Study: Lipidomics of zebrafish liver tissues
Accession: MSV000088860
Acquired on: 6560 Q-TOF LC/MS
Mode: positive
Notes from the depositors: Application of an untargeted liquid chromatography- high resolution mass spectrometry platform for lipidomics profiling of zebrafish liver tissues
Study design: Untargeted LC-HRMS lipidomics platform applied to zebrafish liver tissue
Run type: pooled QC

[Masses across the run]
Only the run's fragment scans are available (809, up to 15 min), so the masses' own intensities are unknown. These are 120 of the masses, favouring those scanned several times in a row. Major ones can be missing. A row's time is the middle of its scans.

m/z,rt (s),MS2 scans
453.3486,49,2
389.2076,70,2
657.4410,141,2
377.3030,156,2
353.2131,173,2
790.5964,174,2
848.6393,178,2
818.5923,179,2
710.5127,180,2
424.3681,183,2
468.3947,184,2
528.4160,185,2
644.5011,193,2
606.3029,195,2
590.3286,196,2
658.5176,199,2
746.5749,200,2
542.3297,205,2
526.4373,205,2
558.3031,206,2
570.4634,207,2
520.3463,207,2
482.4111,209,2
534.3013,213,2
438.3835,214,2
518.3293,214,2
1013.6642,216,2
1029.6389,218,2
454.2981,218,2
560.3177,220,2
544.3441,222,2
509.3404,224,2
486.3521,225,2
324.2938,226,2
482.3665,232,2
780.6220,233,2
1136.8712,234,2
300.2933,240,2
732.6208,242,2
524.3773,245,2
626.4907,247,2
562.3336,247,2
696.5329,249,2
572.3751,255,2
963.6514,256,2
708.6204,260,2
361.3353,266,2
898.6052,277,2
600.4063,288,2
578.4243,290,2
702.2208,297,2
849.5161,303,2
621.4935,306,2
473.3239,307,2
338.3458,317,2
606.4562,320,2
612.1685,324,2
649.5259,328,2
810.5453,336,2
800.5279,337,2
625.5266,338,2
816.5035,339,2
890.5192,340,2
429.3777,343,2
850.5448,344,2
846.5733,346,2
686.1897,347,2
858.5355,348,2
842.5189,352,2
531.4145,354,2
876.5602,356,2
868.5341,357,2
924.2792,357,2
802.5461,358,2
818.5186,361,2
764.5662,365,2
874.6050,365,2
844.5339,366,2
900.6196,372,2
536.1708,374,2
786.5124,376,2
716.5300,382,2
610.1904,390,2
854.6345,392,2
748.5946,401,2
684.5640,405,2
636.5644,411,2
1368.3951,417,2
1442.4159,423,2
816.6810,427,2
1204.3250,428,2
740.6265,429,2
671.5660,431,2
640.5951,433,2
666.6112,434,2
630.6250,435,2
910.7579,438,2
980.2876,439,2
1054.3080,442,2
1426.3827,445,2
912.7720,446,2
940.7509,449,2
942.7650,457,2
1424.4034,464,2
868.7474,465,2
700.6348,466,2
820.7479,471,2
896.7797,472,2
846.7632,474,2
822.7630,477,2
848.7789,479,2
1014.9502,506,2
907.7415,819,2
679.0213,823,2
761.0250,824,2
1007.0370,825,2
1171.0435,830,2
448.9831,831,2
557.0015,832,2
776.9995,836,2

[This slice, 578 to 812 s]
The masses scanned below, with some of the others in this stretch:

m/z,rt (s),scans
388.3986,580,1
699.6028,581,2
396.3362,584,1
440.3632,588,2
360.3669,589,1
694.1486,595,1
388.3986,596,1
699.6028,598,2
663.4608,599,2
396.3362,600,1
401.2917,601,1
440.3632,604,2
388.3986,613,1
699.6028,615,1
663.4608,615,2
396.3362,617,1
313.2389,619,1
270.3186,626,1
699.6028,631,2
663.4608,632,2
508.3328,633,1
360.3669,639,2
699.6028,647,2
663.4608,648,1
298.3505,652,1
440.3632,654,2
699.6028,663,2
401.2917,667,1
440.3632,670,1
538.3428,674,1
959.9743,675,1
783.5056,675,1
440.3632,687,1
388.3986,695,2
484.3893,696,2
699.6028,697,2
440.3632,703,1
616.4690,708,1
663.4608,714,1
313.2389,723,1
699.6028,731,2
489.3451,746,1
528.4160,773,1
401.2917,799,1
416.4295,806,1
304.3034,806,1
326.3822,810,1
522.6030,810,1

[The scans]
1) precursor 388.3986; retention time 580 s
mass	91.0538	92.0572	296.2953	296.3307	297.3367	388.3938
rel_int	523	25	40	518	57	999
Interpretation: N-Benzyldimethylstearyl ammonium, CCCCCCCCCCCCCCCCCC[N+](C)(C)Cc1ccccc1 or a close isomer (C27H50N, [M]+). Class: Benzene and substituted derivatives.
Peak assignments: 91.0538 = C7H7+; 296.3307 = C20H42N+ (C7H8 lost); 388.3938 = C27H50N+ precursor

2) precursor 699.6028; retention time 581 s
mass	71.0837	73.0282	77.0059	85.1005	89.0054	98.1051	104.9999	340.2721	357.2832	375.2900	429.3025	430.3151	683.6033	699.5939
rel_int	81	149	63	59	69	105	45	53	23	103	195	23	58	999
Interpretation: Best ion formula, uncertain: C42H83O5S+. A better scan would help confirm this.
Peak assignments: 73.0282 = C3H5O2+; 77.0059 = C2H5OS+; 85.1005 = C6H13+; 89.0054 = C3H5OS+; 104.9999 = C3H5O2S+; 357.2832 = C21H41O2S+; 429.3025 = C24H45O4S+; 699.5939 = C42H83O5S+ precursor
Ranked candidates for C42H82O5S [M+H]+: octadecyl 3-(3-octadecoxy-3-oxopropyl)sulfinylpropanoate, CCCCCCCCCCCCCCCCCCOC(=O)CCS(=O)CCC(=O)OCCCCCCCCCCCCCCCCCC 0.24; other 0.76

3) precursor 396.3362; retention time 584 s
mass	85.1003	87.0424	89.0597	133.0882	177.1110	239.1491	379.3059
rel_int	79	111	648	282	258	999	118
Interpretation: The ion is C20H46NO6+. Class: Organooxygen compounds.
Peak assignments: 85.1003 = C6H13+; 89.0597 = C4H9O2+; 177.1110 = C8H17O4+; 239.1491 = C10H23O6+; 379.3059 = C20H43O6+ (NH3 lost)

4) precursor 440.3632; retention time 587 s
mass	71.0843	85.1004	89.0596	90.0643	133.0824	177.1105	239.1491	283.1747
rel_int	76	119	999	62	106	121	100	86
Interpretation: [M+NH4]+ of C22H46O7; a weak lead is CCCCCCCCCCOCCOCCOCCOCCOCCOCCO or something close to it. Class: Organooxygen compounds.
Peak assignments: 85.1004 = C6H13+; 89.0596 = C4H9O2+; 239.1491 = C10H23O6+; 283.1747 = C12H27O7+

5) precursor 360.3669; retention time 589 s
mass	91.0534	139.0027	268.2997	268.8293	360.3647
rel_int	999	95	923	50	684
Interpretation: [M]+ of C25H46N; a weak lead is Cetalkonium, CCCCCCCCCCCCCCCC[N+](C)(C)Cc1ccccc1 or something close to it. Class: Benzene and substituted derivatives.
Peak assignments: 91.0534 = C7H7+; 268.2997 = C18H38N+ (C7H8 lost); 360.3647 = C25H46N+ precursor

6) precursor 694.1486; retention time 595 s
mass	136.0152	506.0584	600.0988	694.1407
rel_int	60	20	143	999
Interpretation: C36H31N3O6P3+; most likely C36H30N3O6P3 as [M+H]+. No structure assigned.
Peak assignments: 136.0152 = C3H7NO3P+; 600.0988 = C30H25N3O5P3+ (C6H6O lost); 694.1407 = C36H31N3O6P3+ precursor
Ranked candidates for C36H30N3O6P3 [M+H]+: c1ccc(OP2(Oc3ccccc3)=NP(Oc3ccccc3)(Oc3ccccc3)=NP(Oc3ccccc3)(Oc3ccccc3)=N2)cc1 0.43; Oc1ccc(P2(c3ccc(O)cc3)=NP(Oc3ccccc3)(Oc3ccccc3)=NP(Oc3ccccc3)(Oc3ccccc3)=N2)cc1 0.07; Oc1ccc(P2(c3ccc(O)cc3)=NP(Oc3ccccc3)(Oc3ccccc3)=NP(c3ccc(O)cc3)(c3ccc(O)cc3)=N2)cc1 0.04; other 0.46

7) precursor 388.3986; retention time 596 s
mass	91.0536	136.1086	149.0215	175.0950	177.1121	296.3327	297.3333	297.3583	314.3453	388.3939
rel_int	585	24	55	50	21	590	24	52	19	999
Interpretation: N-Benzyldimethylstearyl ammonium, CCCCCCCCCCCCCCCCCC[N+](C)(C)Cc1ccccc1 or a close isomer (C27H50N, [M]+). Class: Benzene and substituted derivatives.
Peak assignments: 91.0536 = C7H7+; 296.3327 = C20H42N+ (C7H8 lost); 388.3939 = C27H50N+ precursor

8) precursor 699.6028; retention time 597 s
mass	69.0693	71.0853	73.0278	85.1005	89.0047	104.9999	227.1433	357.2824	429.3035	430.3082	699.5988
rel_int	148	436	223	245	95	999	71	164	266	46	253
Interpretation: Best ion formula, uncertain: C42H83O5S+.
Peak assignments: 69.0693 = C5H9+; 71.0853 = C5H11+; 73.0278 = C3H5O2+; 85.1005 = C6H13+; 89.0047 = C3H5OS+; 104.9999 = C3H5O2S+; 227.1433 = C16H19O+; 357.2824 = C21H41O2S+; 429.3035 = C24H45O4S+; 699.5988 = C42H83O5S+ precursor
Ranked candidates for C42H82O5S [M+H]+: octadecyl 3-(3-octadecoxy-3-oxopropyl)sulfinylpropanoate, CCCCCCCCCCCCCCCCCCOC(=O)CCS(=O)CCC(=O)OCCCCCCCCCCCCCCCCCC 0.09; CCCCCCCCCCCCCCCCCCOC(=O)CCSCCC(=O)OCCCCCCCCCCCCCCCCCCO (in silico) 0.04; CC(C)CCCCCCCCCCCCCCCOC(=O)CC[S+]([O-])CCC(=O)OCCCCCCCCCCCCCCCC(C)C (in silico) 0.04; other 0.83

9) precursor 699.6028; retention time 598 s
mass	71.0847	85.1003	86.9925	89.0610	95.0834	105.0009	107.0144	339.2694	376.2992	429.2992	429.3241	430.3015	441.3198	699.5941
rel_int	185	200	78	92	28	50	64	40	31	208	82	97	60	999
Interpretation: Best ion formula, uncertain: C42H83O5S+. A better scan would help confirm this.

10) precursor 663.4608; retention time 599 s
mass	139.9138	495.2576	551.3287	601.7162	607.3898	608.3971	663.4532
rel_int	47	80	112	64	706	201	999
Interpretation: [M+H]+ of C42H63O4P, probably Tris(2,4-di-tert-butylphenyl)phosphate, CC(C)(C)c1ccc(OP(=O)(Oc2ccc(C(C)(C)C)cc2C(C)(C)C)Oc2ccc(C(C)(C)C)cc2C(C)(C)C)c(C(C)(C)C)c1. Class: Organic phosphoric acids and derivatives.
Peak assignments: 551.3287 = C34H48O4P+; 607.3898 = C38H56O4P+ (C4H8 lost); 608.3971 = C38H57O4P+•; 663.4532 = C42H64O4P+ precursor
Ranked candidates for C42H63O4P [M+H]+: Tris(2,4-di-tert-butylphenyl)phosphate, CC(C)(C)c1ccc(OP(=O)(Oc2ccc(C(C)(C)C)cc2C(C)(C)C)Oc2ccc(C(C)(C)C)cc2C(C)(C)C)c(C(C)(C)C)c1 0.86; other 0.14

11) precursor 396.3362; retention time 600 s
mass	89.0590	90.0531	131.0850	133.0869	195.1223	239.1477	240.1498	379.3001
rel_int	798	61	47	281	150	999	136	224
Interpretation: C20H46NO6+; most likely C20H42O6 as [M+NH4]+. No structure assigned. Class: Organooxygen compounds.
Peak assignments: 89.0590 = C4H9O2+; 131.0850 = C10H11+; 195.1223 = C8H19O5+; 239.1477 = C10H23O6+
Ranked candidates for C20H42O6 [M+NH4]+: 2-[2-[2-[2-(2-decoxyethoxy)ethoxy]ethoxy]ethoxy]ethanol, CCCCCCCCCCOCCOCCOCCOCCOCCO 0.55; CCCCC(C)CCCCOCCOCCOCCOCCOCCO 0.06; CCCCCC(CCC)COCCOCCOCCOCCOCCO 0.04; other 0.35

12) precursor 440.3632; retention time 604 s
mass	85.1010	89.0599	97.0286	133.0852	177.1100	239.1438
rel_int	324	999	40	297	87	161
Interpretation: [M+NH4]+ of C22H46O7; a weak lead is CCCCCCCCCCOCCOCCOCCOCCOCCOCCO or something close to it. Class: Organooxygen compounds.
Peak assignments: 85.1010 = C6H13+; 89.0599 = C4H9O2+; 97.0286 = C5H5O2+; 133.0852 = C6H13O3+
Ranked candidates for C22H46O7 [M+NH4]+: CCCCCCCCCCOCCOCCOCCOCCOCCOCCO 0.30; other 0.70

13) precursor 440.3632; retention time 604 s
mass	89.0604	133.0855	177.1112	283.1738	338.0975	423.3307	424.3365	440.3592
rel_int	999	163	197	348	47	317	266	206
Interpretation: [M+NH4]+ of C22H46O7; a weak lead is CCCCCCCCCCOCCOCCOCCOCCOCCOCCO or something close to it. Class: Organooxygen compounds.
Peak assignments: 89.0604 = C4H9O2+; 133.0855 = C6H13O3+; 177.1112 = C8H17O4+; 283.1738 = C12H27O7+; 423.3307 = C22H47O7+ (NH3 lost); 440.3592 = C22H50NO7+ precursor
Ranked candidates for C22H46O7 [M+NH4]+: CCCCCCCCCCOCCOCCOCCOCCOCCOCCO 0.42; CCCCCCCCC(C)OCCOCCOCCOCCOCCOCCO (in silico) 0.05; CCCCCC(CCC)COCCOCCOCCOCCOCCOCCO 0.05; other 0.48

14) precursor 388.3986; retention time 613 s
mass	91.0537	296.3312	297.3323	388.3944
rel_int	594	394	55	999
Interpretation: N-Benzyldimethylstearyl ammonium, CCCCCCCCCCCCCCCCCC[N+](C)(C)Cc1ccccc1 or a close isomer (C27H50N, [M]+). Class: Benzene and substituted derivatives.
Peak assignments: 91.0537 = C7H7+; 296.3312 = C20H42N+ (C7H8 lost); 388.3944 = C27H50N+ precursor

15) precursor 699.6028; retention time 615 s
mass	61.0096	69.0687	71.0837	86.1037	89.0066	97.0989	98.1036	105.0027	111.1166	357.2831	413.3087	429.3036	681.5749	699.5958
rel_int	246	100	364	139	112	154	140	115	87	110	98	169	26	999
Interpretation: By mass alone: 111.1166 C8H15+, 69.0687 C5H9+.

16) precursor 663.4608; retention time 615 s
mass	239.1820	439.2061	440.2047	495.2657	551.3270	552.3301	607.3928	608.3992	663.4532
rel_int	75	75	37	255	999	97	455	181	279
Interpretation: [M+H]+ of C42H63O4P, probably Tris(2,4-di-tert-butylphenyl)phosphate, CC(C)(C)c1ccc(OP(=O)(Oc2ccc(C(C)(C)C)cc2C(C)(C)C)Oc2ccc(C(C)(C)C)cc2C(C)(C)C)c(C(C)(C)C)c1. Class: Organic phosphoric acids and derivatives.
Peak assignments: 495.2657 = C30H40O4P+; 551.3270 = C34H48O4P+; 607.3928 = C38H56O4P+ (C4H8 lost); 608.3992 = C38H57O4P+•; 663.4532 = C42H64O4P+ precursor
Ranked candidates for C42H63O4P [M+H]+: Tris(2,4-di-tert-butylphenyl)phosphate, CC(C)(C)c1ccc(OP(=O)(Oc2ccc(C(C)(C)C)cc2C(C)(C)C)Oc2ccc(C(C)(C)C)cc2C(C)(C)C)c(C(C)(C)C)c1 0.87; other 0.13

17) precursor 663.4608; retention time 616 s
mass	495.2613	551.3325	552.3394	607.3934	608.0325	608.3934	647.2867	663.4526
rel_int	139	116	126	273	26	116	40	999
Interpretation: Best ion formula, uncertain: C42H64O4P+. A better scan would help confirm this.

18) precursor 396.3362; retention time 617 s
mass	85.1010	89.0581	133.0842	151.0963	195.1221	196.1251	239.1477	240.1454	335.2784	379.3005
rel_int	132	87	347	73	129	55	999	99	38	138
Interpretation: C20H46NO6+; most likely C20H42O6 as [M+NH4]+. No structure assigned. Class: Organooxygen compounds.
Peak assignments: 85.1010 = C6H13+; 151.0963 = C6H15O4+; 195.1221 = C8H19O5+; 239.1477 = C10H23O6+; 240.1454 = C9H22NO6+
Ranked candidates for C20H42O6 [M+NH4]+: 2-[2-[2-[2-(2-decoxyethoxy)ethoxy]ethoxy]ethoxy]ethanol, CCCCCCCCCCOCCOCCOCCOCCOCCO 0.55; CCCCC(C)CCCCOCCOCCOCCOCCOCCO 0.06; CCCCCC(CCC)COCCOCCOCCOCCOCCO 0.04; other 0.35

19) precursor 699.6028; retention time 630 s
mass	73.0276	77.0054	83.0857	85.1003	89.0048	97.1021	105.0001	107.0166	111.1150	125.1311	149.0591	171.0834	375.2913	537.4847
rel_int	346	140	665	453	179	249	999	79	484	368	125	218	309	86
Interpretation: Best ion formula, uncertain: C42H83O5S+.
Peak assignments: 73.0276 = C3H5O2+; 77.0054 = C2H5OS+; 83.0857 = C6H11+; 85.1003 = C6H13+; 89.0048 = C3H5OS+; 97.1021 = C7H13+; 105.0001 = C3H5O2S+; 107.0166 = C3H7O2S+; 149.0591 = C9H9O2+; 171.0834 = C9H15OS+; 537.4847 = C34H65O4+
Ranked candidates for C42H82O5S [M+H]+: octadecyl 3-(3-octadecoxy-3-oxopropyl)sulfinylpropanoate, CCCCCCCCCCCCCCCCCCOC(=O)CCS(=O)CCC(=O)OCCCCCCCCCCCCCCCCCC 0.23; CC(C)CCCCCCCCCCCCCCCOC(=O)CC[S+]([O-])CCC(=O)OCCCCCCCCCCCCCCCC(C)C (in silico) 0.03; other 0.74

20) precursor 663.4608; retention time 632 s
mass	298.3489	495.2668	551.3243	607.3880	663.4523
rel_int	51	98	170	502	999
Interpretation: Tentatively Tris(2,4-di-tert-butylphenyl)phosphate, CC(C)(C)c1ccc(OP(=O)(Oc2ccc(C(C)(C)C)cc2C(C)(C)C)Oc2ccc(C(C)(C)C)cc2C(C)(C)C)c(C(C)(C)C)c1 (C42H63O4P, [M+H]+). Class: Organic phosphoric acids and derivatives.
Peak assignments: 495.2668 = C30H40O4P+; 551.3243 = C34H48O4P+; 607.3880 = C38H56O4P+ (C4H8 lost); 663.4523 = C42H64O4P+ precursor
Ranked candidates for C42H63O4P [M+H]+: Tris(2,4-di-tert-butylphenyl)phosphate, CC(C)(C)c1ccc(OP(=O)(Oc2ccc(C(C)(C)C)cc2C(C)(C)C)Oc2ccc(C(C)(C)C)cc2C(C)(C)C)c(C(C)(C)C)c1 0.65; CC(C)(C)c1cc(OP(=O)(Oc2ccc(C(C)(C)C)cc2C(C)(C)C)Oc2ccc(C(C)(C)C)cc2C(C)(C)C)cc(C(C)(C)C)c1 0.06; tris[3,5-di(butan-2-yl)phenyl] phosphate, CCC(C)c1cc(OP(=O)(Oc2cc(C(C)CC)cc(C(C)CC)c2)Oc2cc(C(C)CC)cc(C(C)CC)c2)cc(C(C)CC)c1 0.04; tris(2,5-ditert-butylphenyl) phosphate, CC(C)(C)c1ccc(C(C)(C)C)c(OP(=O)(Oc2cc(C(C)(C)C)ccc2C(C)(C)C)Oc2cc(C(C)(C)C)ccc2C(C)(C)C)c1 0.03; other 0.22

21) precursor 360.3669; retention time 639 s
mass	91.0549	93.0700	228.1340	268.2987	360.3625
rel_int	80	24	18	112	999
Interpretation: Likely Cetalkonium, CCCCCCCCCCCCCCCC[N+](C)(C)Cc1ccccc1 or a close isomer (C25H46N, [M]+). Class: Benzene and substituted derivatives.
Peak assignments: 91.0549 = C7H7+; 93.0700 = C7H9+; 268.2987 = C18H38N+ (C7H8 lost); 360.3625 = C25H46N+ precursor

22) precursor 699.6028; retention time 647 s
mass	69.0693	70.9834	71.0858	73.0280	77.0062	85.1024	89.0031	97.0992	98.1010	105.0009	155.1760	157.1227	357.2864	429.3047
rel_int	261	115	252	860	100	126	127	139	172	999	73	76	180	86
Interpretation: C42H83O5S+; most likely C42H82O5S as [M+H]+. No structure assigned.
Peak assignments: 69.0693 = C5H9+; 71.0858 = C5H11+; 73.0280 = C3H5O2+; 77.0062 = C2H5OS+; 105.0009 = C3H5O2S+; 157.1227 = C9H17O2+; 429.3047 = C24H45O4S+

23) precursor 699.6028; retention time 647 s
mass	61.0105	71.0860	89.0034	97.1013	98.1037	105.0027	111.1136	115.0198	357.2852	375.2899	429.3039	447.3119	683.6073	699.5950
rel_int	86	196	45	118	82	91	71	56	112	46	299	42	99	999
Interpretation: C42H83O5S+; most likely C42H82O5S as [M+H]+. No structure assigned. A better scan would help confirm this.
Peak assignments: 61.0105 = C2H5S+; 71.0860 = C5H11+; 97.1013 = C7H13+; 429.3039 = C24H45O4S+; 447.3119 = C24H47O5S+; 699.5950 = C42H83O5S+ precursor

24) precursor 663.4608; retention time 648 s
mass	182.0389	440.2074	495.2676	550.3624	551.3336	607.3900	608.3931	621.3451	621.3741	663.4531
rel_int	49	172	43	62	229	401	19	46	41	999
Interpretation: The ion is C42H64O4P+. A better scan would help confirm this.

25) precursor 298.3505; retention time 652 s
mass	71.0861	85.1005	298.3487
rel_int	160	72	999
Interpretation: The ion is C20H44N+. Class: Organonitrogen compounds.
Peak assignments: 71.0861 = C5H11+; 85.1005 = C6H13+; 298.3487 = C20H44N+ precursor

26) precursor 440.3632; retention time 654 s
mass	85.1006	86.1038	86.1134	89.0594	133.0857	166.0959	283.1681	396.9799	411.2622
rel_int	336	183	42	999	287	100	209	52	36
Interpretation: [M+NH4]+ of C22H46O7; a weak lead is CCCCCCCCCCOCCOCCOCCOCCOCCOCCO or something close to it. Class: Organooxygen compounds.
Peak assignments: 85.1006 = C6H13+; 89.0594 = C4H9O2+; 133.0857 = C6H13O3+
Ranked candidates for C22H46O7 [M+NH4]+: CCCCCCCCCCOCCOCCOCCOCCOCCOCCO 0.29; other 0.71

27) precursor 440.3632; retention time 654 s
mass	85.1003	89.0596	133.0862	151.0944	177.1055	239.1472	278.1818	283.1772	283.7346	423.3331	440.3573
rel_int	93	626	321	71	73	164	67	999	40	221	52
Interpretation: The ion is C22H50NO7+. Class: Organooxygen compounds.
Peak assignments: 85.1003 = C6H13+; 89.0596 = C4H9O2+; 133.0862 = C6H13O3+; 239.1472 = C10H23O6+; 423.3331 = C22H47O7+ (NH3 lost); 440.3573 = C22H50NO7+ precursor

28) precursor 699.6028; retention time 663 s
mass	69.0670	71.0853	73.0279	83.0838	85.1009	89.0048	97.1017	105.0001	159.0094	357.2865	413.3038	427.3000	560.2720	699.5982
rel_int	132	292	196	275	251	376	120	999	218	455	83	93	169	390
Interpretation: C42H83O5S+; most likely C42H82O5S as [M+H]+. No structure assigned.
Peak assignments: 71.0853 = C5H11+; 73.0279 = C3H5O2+; 85.1009 = C6H13+; 89.0048 = C3H5OS+; 97.1017 = C7H13+; 105.0001 = C3H5O2S+; 699.5982 = C42H83O5S+ precursor

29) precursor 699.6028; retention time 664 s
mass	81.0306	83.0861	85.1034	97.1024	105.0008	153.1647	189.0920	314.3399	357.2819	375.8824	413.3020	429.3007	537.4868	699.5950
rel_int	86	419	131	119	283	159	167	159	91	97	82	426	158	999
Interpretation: C42H83O5S+; most likely C42H82O5S as [M+H]+. No structure assigned. A better scan would help confirm this.
Peak assignments: 83.0861 = C6H11+; 105.0008 = C3H5O2S+; 189.0920 = C12H13O2+; 357.2819 = C21H41O2S+; 429.3007 = C24H45O4S+; 537.4868 = C34H65O4+; 699.5950 = C42H83O5S+ precursor

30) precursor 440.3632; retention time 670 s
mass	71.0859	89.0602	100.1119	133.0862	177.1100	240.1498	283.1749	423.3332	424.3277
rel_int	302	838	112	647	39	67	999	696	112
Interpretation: [M+NH4]+ of C22H46O7; a weak lead is CCCCCCCCCCOCCOCCOCCOCCOCCOCCO or something close to it. Class: Organooxygen compounds.
Peak assignments: 71.0859 = C5H11+; 89.0602 = C4H9O2+; 133.0862 = C6H13O3+; 283.1749 = C12H27O7+; 423.3332 = C22H47O7+ (NH3 lost); 424.3277 = C21H46NO7+ (CH4 lost)
Ranked candidates for C22H46O7 [M+NH4]+: CCCCCCCCCCOCCOCCOCCOCCOCCOCCO 0.42; CCCCCCCCC(C)OCCOCCOCCOCCOCCOCCO (in silico) 0.05; CCCCCC(CCC)COCCOCCOCCOCCOCCOCCO 0.05; other 0.48

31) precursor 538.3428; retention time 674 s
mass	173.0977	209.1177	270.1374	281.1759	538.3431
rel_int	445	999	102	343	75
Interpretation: Best ion formula, uncertain: C29H48NO8+.
Peak assignments: 209.1177 = C12H17O3+; 281.1759 = C16H25O4+; 538.3431 = C29H48NO8+ precursor

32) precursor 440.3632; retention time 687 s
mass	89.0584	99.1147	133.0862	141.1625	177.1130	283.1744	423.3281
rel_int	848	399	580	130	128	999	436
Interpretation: Best ion formula, uncertain: C22H50NO7+. A better scan would help confirm this.

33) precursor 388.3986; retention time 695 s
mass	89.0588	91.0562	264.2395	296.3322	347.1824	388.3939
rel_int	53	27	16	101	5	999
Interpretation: Likely N-Benzyldimethylstearyl ammonium, CCCCCCCCCCCCCCCCCC[N+](C)(C)Cc1ccccc1 or a close isomer (C27H50N, [M]+). Class: Benzene and substituted derivatives.
Peak assignments: 296.3322 = C20H42N+ (C7H8 lost); 388.3939 = C27H50N+ precursor
Ranked candidates for C27H50N [M]+: N-Benzyldimethylstearyl ammonium, CCCCCCCCCCCCCCCCCC[N+](C)(C)Cc1ccccc1 0.44; benzyl-methyl-octyl-undecylazanium, CCCCCCCCCCC[N+](C)(CCCCCCCC)Cc1ccccc1 0.22; benzyl-(2-ethylhexadecyl)-dimethylazanium, CCCCCCCCCCCCCCC(CC)C[N+](C)(C)Cc1ccccc1 0.04; benzyl-dimethyl-(2-methylheptadecyl)azanium, CCCCCCCCCCCCCCCC(C)C[N+](C)(C)Cc1ccccc1 0.03; other 0.27

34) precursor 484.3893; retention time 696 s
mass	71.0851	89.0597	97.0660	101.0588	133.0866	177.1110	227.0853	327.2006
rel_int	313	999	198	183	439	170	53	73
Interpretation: [M+NH4]+ of C24H50O8; a weak lead is CCCCCCCCCCOCCOCCOCCOCCOCCOCCOCCO or something close to it. Class: Organooxygen compounds.
Peak assignments: 71.0851 = C5H11+; 89.0597 = C4H9O2+; 101.0588 = C5H9O2+; 133.0866 = C6H13O3+; 177.1110 = C8H17O4+; 327.2006 = C14H31O8+
Ranked candidates for C24H50O8 [M+NH4]+: CCCCCCCCCCOCCOCCOCCOCCOCCOCCOCCO 0.37; CC(C)CCCCCCCOCCOCCOCCOCCOCCOCCOCCO 0.03; other 0.60

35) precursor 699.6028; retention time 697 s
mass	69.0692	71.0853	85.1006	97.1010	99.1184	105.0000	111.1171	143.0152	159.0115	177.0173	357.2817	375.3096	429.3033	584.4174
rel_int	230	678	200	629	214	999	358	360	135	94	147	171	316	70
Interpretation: Best ion formula, uncertain: C42H83O5S+.
Peak assignments: 69.0692 = C5H9+; 71.0853 = C5H11+; 85.1006 = C6H13+; 97.1010 = C7H13+; 105.0000 = C3H5O2S+; 111.1171 = C8H15+; 143.0152 = C6H7O2S+; 159.0115 = C6H7O3S+; 357.2817 = C21H41O2S+; 429.3033 = C24H45O4S+
Ranked candidates for C42H82O5S [M+H]+: octadecyl 3-(3-octadecoxy-3-oxopropyl)sulfinylpropanoate, CCCCCCCCCCCCCCCCCCOC(=O)CCS(=O)CCC(=O)OCCCCCCCCCCCCCCCCCC 0.08; CCCCCCCCCCCCCCCCCCOC(=O)CCSCCC(=O)OCCCCCCCCCCCCCCCCCCO (in silico) 0.04; CC(C)CCCCCCCCCCCCCCCOC(=O)CC[S+]([O-])CCC(=O)OCCCCCCCCCCCCCCCC(C)C (in silico) 0.04; other 0.84

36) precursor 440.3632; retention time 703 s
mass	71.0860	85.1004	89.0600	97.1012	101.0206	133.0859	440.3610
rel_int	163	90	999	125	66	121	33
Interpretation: [M+NH4]+ of C22H46O7; a weak lead is CCCCCCCCCCOCCOCCOCCOCCOCCOCCO or something close to it. Class: Organooxygen compounds.
Peak assignments: 71.0860 = C5H11+; 85.1004 = C6H13+; 89.0600 = C4H9O2+; 97.1012 = C7H13+; 133.0859 = C6H13O3+; 440.3610 = C22H50NO7+ precursor
Ranked candidates for C22H46O7 [M+NH4]+: CCCCCCCCCCOCCOCCOCCOCCOCCOCCO 0.30; other 0.70

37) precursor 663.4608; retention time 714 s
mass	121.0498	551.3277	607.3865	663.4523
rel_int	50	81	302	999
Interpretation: Tentatively Tris(2,4-di-tert-butylphenyl)phosphate, CC(C)(C)c1ccc(OP(=O)(Oc2ccc(C(C)(C)C)cc2C(C)(C)C)Oc2ccc(C(C)(C)C)cc2C(C)(C)C)c(C(C)(C)C)c1 (C42H63O4P, [M+H]+). Class: Organic phosphoric acids and derivatives.
Peak assignments: 551.3277 = C34H48O4P+; 607.3865 = C38H56O4P+ (C4H8 lost); 663.4523 = C42H64O4P+ precursor
Ranked candidates for C42H63O4P [M+H]+: Tris(2,4-di-tert-butylphenyl)phosphate, CC(C)(C)c1ccc(OP(=O)(Oc2ccc(C(C)(C)C)cc2C(C)(C)C)Oc2ccc(C(C)(C)C)cc2C(C)(C)C)c(C(C)(C)C)c1 0.65; CC(C)(C)c1cc(OP(=O)(Oc2ccc(C(C)(C)C)cc2C(C)(C)C)Oc2ccc(C(C)(C)C)cc2C(C)(C)C)cc(C(C)(C)C)c1 0.04; tris[3,5-di(butan-2-yl)phenyl] phosphate, CCC(C)c1cc(OP(=O)(Oc2cc(C(C)CC)cc(C(C)CC)c2)Oc2cc(C(C)CC)cc(C(C)CC)c2)cc(C(C)CC)c1 0.04; other 0.27

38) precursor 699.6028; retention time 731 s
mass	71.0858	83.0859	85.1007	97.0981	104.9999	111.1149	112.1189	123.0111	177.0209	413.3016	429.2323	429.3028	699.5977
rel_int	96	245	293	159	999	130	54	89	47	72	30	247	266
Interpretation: Best ion formula, uncertain: C42H83O5S+.
Peak assignments: 71.0858 = C5H11+; 83.0859 = C6H11+; 85.1007 = C6H13+; 104.9999 = C3H5O2S+; 123.0111 = C3H7O3S+; 177.0209 = C6H9O4S+; 429.3028 = C24H45O4S+; 699.5977 = C42H83O5S+ precursor
Ranked candidates for C42H82O5S [M+H]+: octadecyl 3-(3-octadecoxy-3-oxopropyl)sulfinylpropanoate, CCCCCCCCCCCCCCCCCCOC(=O)CCS(=O)CCC(=O)OCCCCCCCCCCCCCCCCCC 0.23; CC(C)CCCCCCCCCCCCCCCOC(=O)CC[S+]([O-])CCC(=O)OCCCCCCCCCCCCCCCC(C)C (in silico) 0.03; other 0.74

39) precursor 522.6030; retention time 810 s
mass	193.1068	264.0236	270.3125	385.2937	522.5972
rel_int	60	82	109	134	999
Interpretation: Best ion formula, uncertain: C36H76N+. A better scan would help confirm this.

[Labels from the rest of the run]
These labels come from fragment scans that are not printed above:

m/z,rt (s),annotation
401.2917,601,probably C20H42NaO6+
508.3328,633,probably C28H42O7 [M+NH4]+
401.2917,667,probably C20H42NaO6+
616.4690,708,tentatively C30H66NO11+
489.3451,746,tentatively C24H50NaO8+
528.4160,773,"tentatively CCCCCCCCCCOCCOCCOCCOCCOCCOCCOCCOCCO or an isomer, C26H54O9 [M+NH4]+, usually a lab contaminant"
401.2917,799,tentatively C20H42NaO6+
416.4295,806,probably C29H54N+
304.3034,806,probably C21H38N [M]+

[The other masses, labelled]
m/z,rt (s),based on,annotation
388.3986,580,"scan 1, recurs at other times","N-Benzyldimethylstearyl ammonium or an isomer, C27H50N [M]+, usually a lab contaminant (perhaps background, or a peak's tail)"
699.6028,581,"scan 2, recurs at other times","tentatively C42H83O5S+ (perhaps background, or a peak's tail)"
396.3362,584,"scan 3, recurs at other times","C20H46NO6+ (perhaps background, or a peak's tail)"
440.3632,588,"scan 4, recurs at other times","tentatively CCCCCCCCCCOCCOCCOCCOCCOCCOCCO or an isomer, C22H46O7 [M+NH4]+, usually a lab contaminant (perhaps background, or a peak's tail)"
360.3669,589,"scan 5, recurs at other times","tentatively Cetalkonium or an isomer, C25H46N [M]+, usually a lab contaminant (perhaps background, or a peak's tail)"
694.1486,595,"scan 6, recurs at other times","probably C36H30N3O6P3 [M+H]+ (perhaps background, or a peak's tail)"
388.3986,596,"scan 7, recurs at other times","N-Benzyldimethylstearyl ammonium or an isomer, C27H50N [M]+, usually a lab contaminant (perhaps background, or a peak's tail)"
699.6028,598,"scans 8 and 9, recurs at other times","tentatively C42H83O5S+ (perhaps background, or a peak's tail)"
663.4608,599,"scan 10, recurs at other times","likely Tris(2,4-di-tert-butylphenyl)phosphate, C42H63O4P [M+H]+, usually a lab contaminant (perhaps background, or a peak's tail)"
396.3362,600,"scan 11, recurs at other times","probably C20H42O6 [M+NH4]+ (perhaps background, or a peak's tail)"
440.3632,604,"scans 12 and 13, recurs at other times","tentatively CCCCCCCCCCOCCOCCOCCOCCOCCOCCO or an isomer, C22H46O7 [M+NH4]+, usually a lab contaminant (perhaps background, or a peak's tail)"
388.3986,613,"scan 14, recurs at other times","N-Benzyldimethylstearyl ammonium or an isomer, C27H50N [M]+, usually a lab contaminant (perhaps background, or a peak's tail)"
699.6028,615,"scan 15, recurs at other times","unlabelled (perhaps background, or a peak's tail)"
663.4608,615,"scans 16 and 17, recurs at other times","likely Tris(2,4-di-tert-butylphenyl)phosphate, C42H63O4P [M+H]+, usually a lab contaminant (perhaps background, or a peak's tail)"
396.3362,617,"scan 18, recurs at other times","probably C20H42O6 [M+NH4]+ (perhaps background, or a peak's tail)"
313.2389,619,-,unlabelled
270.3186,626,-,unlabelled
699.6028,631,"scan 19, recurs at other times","tentatively C42H83O5S+ (perhaps background, or a peak's tail)"
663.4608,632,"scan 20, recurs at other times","tentatively Tris(2,4-di-tert-butylphenyl)phosphate, C42H63O4P [M+H]+, usually a lab contaminant (perhaps background, or a peak's tail)"
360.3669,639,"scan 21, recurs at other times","likely Cetalkonium or an isomer, C25H46N [M]+, usually a lab contaminant (perhaps background, or a peak's tail)"
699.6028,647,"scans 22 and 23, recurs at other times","probably C42H82O5S [M+H]+ (perhaps background, or a peak's tail)"
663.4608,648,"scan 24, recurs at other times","probably C42H64O4P+ (perhaps background, or a peak's tail)"
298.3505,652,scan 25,C20H44N+
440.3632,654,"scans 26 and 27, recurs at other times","tentatively CCCCCCCCCCOCCOCCOCCOCCOCCOCCO or an isomer, C22H46O7 [M+NH4]+, usually a lab contaminant (perhaps background, or a peak's tail)"
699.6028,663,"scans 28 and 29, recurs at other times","probably C42H82O5S [M+H]+ (perhaps background, or a peak's tail)"
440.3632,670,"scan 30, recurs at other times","tentatively CCCCCCCCCCOCCOCCOCCOCCOCCOCCO or an isomer, C22H46O7 [M+NH4]+, usually a lab contaminant (perhaps background, or a peak's tail)"
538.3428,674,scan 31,tentatively C29H48NO8+
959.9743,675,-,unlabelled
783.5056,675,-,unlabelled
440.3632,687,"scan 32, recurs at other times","tentatively C22H50NO7+ (perhaps background, or a peak's tail)"
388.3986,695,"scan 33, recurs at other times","likely N-Benzyldimethylstearyl ammonium or an isomer, C27H50N [M]+, usually a lab contaminant (perhaps background, or a peak's tail)"
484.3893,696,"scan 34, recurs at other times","tentatively CCCCCCCCCCOCCOCCOCCOCCOCCOCCOCCO or an isomer, C24H50O8 [M+NH4]+, usually a lab contaminant (perhaps background, or a peak's tail)"
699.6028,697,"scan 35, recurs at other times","tentatively C42H83O5S+ (perhaps background, or a peak's tail)"
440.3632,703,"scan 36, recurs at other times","tentatively CCCCCCCCCCOCCOCCOCCOCCOCCOCCO or an isomer, C22H46O7 [M+NH4]+, usually a lab contaminant (perhaps background, or a peak's tail)"
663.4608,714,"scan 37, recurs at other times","tentatively Tris(2,4-di-tert-butylphenyl)phosphate, C42H63O4P [M+H]+, usually a lab contaminant (perhaps background, or a peak's tail)"
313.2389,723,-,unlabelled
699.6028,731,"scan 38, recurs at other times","tentatively C42H83O5S+ (perhaps background, or a peak's tail)"
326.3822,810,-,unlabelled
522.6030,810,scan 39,tentatively C36H76N+